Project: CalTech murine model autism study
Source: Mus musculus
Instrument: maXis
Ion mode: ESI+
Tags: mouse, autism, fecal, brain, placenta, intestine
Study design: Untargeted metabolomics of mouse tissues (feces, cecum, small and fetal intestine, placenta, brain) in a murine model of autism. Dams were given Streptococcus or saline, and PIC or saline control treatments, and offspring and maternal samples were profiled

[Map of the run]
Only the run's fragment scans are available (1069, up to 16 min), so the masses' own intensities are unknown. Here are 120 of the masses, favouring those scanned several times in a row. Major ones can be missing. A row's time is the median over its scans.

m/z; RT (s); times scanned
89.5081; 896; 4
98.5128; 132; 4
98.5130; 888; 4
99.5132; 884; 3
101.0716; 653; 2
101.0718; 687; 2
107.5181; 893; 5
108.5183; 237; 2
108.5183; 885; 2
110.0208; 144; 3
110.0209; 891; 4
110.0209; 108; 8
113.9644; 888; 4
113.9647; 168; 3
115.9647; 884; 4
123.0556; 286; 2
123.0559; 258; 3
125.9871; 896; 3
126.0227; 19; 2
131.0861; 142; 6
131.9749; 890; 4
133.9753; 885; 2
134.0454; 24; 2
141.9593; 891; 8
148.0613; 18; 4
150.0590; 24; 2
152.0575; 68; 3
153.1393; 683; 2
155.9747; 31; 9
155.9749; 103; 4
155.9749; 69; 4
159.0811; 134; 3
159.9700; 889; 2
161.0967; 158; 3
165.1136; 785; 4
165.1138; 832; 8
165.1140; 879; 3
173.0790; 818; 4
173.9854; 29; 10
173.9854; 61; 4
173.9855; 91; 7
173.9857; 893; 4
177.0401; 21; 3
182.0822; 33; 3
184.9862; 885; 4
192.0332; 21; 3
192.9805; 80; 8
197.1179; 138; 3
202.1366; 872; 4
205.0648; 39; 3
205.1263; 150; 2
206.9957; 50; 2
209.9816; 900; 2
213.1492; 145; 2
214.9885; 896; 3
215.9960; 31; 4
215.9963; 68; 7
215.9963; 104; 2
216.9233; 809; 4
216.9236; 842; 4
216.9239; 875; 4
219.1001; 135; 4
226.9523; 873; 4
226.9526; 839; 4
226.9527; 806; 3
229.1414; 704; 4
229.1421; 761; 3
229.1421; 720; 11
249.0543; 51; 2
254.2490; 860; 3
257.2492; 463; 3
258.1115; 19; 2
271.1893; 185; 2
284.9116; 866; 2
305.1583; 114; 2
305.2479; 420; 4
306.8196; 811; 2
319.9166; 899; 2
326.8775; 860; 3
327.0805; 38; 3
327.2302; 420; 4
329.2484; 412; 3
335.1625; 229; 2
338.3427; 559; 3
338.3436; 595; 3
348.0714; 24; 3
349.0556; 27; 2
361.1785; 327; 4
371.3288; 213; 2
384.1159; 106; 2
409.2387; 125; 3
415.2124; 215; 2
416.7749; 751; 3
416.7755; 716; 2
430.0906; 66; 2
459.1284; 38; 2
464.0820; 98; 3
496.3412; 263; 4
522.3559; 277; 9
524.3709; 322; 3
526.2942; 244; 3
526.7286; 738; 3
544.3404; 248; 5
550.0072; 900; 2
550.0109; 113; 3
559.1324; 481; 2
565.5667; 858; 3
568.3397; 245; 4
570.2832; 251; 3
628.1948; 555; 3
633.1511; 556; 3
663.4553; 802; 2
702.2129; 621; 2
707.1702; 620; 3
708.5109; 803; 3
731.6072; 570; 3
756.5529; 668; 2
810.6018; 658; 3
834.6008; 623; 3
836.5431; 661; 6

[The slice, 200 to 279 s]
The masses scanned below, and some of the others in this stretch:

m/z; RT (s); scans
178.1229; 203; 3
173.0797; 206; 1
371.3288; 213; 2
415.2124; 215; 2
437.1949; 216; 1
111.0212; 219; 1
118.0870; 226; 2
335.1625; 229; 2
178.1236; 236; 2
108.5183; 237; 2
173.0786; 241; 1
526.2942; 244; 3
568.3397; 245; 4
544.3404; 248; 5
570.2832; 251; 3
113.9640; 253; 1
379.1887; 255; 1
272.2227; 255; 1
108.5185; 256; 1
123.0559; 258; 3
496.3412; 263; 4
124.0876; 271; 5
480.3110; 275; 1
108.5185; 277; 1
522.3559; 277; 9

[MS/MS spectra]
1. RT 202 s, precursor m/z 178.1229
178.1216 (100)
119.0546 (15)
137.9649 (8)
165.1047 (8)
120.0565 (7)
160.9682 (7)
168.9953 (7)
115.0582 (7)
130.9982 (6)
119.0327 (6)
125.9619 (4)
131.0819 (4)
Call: Best ion formula, uncertain: C11H16NO+. A better scan would help confirm this.

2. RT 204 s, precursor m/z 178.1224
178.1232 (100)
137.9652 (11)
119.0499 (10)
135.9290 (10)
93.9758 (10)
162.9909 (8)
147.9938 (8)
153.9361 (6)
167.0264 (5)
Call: Best ion formula, uncertain: C11H16NO+.

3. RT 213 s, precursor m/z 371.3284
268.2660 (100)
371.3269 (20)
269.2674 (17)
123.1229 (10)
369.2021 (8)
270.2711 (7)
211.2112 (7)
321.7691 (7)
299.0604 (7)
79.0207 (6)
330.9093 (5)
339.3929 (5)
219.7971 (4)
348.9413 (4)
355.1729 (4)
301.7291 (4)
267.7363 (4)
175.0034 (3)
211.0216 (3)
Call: Best ion formula, uncertain: C21H43N2O3+. A better scan would help confirm this.

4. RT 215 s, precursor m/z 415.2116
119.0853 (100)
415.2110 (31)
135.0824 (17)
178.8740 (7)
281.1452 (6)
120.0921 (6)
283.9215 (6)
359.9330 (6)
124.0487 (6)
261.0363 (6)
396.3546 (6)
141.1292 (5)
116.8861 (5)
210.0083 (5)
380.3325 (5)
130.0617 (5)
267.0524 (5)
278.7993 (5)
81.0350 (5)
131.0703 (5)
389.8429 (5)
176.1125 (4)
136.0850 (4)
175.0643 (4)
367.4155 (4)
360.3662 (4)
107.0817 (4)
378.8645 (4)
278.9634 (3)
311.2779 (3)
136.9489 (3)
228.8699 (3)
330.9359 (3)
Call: C24H31O6+; most likely C24H30O6 as [M+H]+. No structure assigned. (p = 0.82).
Peak formulas, by exact mass:
119.0853 C9H11+
131.0703 C6H11O3+
415.2110 C24H31O6+ (precursor)

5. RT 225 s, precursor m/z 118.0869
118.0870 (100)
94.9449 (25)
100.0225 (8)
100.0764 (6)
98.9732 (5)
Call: Best ion formula, uncertain: C5H12NO2+.

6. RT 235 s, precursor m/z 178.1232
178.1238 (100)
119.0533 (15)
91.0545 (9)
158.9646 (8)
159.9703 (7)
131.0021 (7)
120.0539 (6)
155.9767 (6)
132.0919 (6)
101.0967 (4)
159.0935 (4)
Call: Best ion formula, uncertain: C11H16NO+. A better scan would help confirm this.

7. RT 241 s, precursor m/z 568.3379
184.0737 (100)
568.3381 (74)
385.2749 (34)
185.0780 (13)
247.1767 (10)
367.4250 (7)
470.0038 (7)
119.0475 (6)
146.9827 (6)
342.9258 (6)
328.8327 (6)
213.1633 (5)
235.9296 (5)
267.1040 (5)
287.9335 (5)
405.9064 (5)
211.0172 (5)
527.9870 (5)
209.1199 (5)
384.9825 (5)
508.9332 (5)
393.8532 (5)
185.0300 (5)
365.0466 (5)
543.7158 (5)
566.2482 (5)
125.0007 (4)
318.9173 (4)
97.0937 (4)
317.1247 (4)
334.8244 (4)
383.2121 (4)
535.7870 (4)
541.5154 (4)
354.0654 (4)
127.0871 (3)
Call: A weak lead: LPC 22:6, C30H50NO7P, [M+H]+. (p = 0.58).
Peak formulas, by exact mass:
125.0007 C2H6O4P+
146.9827 C4H4O4P+
184.0737 C5H15NO4P+
213.1633 C16H21+
385.2749 C25H37O3+

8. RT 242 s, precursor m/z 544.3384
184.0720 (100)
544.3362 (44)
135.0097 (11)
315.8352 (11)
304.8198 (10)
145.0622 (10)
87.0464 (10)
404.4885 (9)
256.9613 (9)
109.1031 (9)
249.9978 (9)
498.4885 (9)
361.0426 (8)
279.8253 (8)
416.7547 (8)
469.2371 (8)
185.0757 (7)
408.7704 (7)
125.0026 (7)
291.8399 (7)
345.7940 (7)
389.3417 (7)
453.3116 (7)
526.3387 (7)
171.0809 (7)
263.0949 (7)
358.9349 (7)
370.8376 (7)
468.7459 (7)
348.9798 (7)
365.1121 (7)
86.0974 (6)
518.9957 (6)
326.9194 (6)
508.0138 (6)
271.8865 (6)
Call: A weak lead: LPC 20:4, C28H50NO7P, [M+H]+. (p = 0.62).
Peak formulas, by exact mass:
86.0974 C5H12N+
171.0809 C12H11O+
184.0720 C5H15NO4P+
389.3417 C26H45O2+
453.3116 C26H46O4P+
544.3362 C28H51NO7P+ (precursor)

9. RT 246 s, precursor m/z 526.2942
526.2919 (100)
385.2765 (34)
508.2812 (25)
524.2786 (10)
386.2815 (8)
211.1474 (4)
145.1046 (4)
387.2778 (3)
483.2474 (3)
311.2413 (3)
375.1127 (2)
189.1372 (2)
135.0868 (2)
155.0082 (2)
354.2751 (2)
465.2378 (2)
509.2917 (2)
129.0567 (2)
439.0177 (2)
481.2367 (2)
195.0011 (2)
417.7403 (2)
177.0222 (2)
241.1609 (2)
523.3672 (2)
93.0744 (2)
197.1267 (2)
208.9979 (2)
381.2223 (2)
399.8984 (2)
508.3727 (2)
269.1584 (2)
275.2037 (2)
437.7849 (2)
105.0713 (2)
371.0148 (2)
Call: Best ion formula, uncertain: C27H45NO7P+.

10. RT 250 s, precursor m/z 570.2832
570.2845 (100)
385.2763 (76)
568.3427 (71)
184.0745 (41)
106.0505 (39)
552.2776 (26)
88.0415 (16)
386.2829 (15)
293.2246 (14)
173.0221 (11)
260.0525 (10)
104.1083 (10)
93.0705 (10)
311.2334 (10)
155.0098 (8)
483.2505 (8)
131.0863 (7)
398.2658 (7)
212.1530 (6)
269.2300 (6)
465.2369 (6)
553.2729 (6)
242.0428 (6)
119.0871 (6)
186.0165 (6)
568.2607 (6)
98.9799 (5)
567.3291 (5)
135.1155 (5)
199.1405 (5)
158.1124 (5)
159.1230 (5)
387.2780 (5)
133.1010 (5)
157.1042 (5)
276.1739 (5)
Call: A weak lead: LPS 22:6, C28H44NO9P, [M+H]+. (p = 0.66).
Peak formulas, by exact mass:
93.0705 C7H9+
106.0505 C3H8NO3+
131.0863 C10H11+
133.1010 C10H13+
135.1155 C10H15+
155.0098 C3H8O5P+
186.0165 C3H9NO6P+
260.0525 C6H15NO8P+
311.2334 C15H36O4P+
386.2829 C21H41NO3P+
465.2369 C25H38O6P+
483.2505 C25H40O7P+
570.2845 C28H45NO9P+ (precursor)

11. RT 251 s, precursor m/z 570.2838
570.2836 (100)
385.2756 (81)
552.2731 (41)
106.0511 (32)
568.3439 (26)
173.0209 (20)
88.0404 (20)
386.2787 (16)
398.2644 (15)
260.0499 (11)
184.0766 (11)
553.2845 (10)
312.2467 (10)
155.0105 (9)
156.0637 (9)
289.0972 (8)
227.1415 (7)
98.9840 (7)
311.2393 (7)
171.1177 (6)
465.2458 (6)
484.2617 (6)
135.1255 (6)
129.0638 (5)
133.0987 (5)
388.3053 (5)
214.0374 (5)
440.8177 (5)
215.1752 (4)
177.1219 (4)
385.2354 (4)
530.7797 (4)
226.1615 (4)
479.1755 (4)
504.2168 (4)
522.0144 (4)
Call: Probably LPS 22:6, C28H44NO9P, as [M+H]+. (p = 0.86).
Peak formulas, by exact mass:
88.0404 C3H6NO2+
98.9840 H4O4P+
155.0105 C3H8O5P+
171.1177 C13H15+
173.0209 C3H10O6P+
184.0766 C12H10NO+
289.0972 C16H18O3P+
385.2756 C25H37O3+
504.2168 C26H35NO7P+
552.2731 C28H43NO8P+
570.2836 C28H45NO9P+ (precursor)

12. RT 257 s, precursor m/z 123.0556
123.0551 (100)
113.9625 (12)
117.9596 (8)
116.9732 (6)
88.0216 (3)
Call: C6H7N2O+; most likely C6H6N2O as [M+H]+. No structure assigned.

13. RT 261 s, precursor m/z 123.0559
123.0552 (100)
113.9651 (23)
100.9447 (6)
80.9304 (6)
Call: Best ion formula, uncertain: C6H7N2O+. A better scan would help confirm this.

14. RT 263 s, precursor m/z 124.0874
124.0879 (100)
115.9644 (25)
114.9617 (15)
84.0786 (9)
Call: Best ion formula, uncertain: C6H10N3+. A better scan would help confirm this.

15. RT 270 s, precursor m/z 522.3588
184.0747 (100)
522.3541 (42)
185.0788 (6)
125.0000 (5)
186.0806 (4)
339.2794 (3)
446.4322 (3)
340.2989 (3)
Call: Composition C26H53NO7P+; not identified further. A better scan would help confirm this. (p = 0.91).
Peak formulas, by exact mass:
125.0000 C2H6O4P+
184.0747 C12H10NO+
522.3541 C26H53NO7P+ (precursor)

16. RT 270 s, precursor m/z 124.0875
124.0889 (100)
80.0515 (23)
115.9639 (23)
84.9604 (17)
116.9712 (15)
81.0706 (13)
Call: Best ion formula, uncertain: C6H10N3+. A better scan would help confirm this.

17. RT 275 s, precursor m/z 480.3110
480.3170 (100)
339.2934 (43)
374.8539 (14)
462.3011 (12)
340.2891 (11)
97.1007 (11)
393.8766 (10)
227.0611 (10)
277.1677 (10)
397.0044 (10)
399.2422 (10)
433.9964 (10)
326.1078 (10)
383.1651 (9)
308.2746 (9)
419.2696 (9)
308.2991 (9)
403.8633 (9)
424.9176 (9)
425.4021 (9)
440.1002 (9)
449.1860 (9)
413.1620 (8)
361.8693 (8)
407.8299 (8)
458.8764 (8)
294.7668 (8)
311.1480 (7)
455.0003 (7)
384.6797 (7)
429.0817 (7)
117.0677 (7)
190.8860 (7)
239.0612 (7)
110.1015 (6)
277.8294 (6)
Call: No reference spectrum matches. No confident formula. Precursor loses H2O to 462.3011, C2H8NO4P to 339.2934.

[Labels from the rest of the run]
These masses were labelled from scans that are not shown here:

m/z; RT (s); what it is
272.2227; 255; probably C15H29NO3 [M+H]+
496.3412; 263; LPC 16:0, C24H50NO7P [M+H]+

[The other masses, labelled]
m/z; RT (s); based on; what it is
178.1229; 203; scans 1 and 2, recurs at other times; tentatively C11H16NO+ (perhaps background, or a peak's tail)
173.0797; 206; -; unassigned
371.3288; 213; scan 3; tentatively C21H43N2O3+
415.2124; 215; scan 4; probably C24H30O6 [M+H]+
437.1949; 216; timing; probably [M+Na]+ of the molecule that gives 415.2124 (C24H30O6)
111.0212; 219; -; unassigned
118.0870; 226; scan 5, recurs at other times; tentatively C5H12NO2+ (perhaps background, or a peak's tail)
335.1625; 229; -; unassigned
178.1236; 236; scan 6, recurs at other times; tentatively C11H16NO+ (perhaps background, or a peak's tail)
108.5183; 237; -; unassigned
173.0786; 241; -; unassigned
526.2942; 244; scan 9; tentatively C27H45NO7P+
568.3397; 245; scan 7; tentatively LPC 22:6, C30H50NO7P [M+H]+
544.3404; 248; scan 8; tentatively LPC 20:4, C28H50NO7P [M+H]+
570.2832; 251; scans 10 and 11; likely LPS 22:6, C28H44NO9P [M+H]+
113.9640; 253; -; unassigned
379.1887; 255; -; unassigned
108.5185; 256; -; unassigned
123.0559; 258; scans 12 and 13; probably C6H6N2O [M+H]+
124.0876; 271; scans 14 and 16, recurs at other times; tentatively C6H10N3+ (perhaps background, or a peak's tail)
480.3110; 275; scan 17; unassigned
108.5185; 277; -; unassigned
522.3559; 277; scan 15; probably C26H53NO7P+

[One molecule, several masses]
- At 215 s, 2 masses probably come from one molecule, C24H30O6: 415.2124 [M+H]+ and 437.1949 [M+Na]+.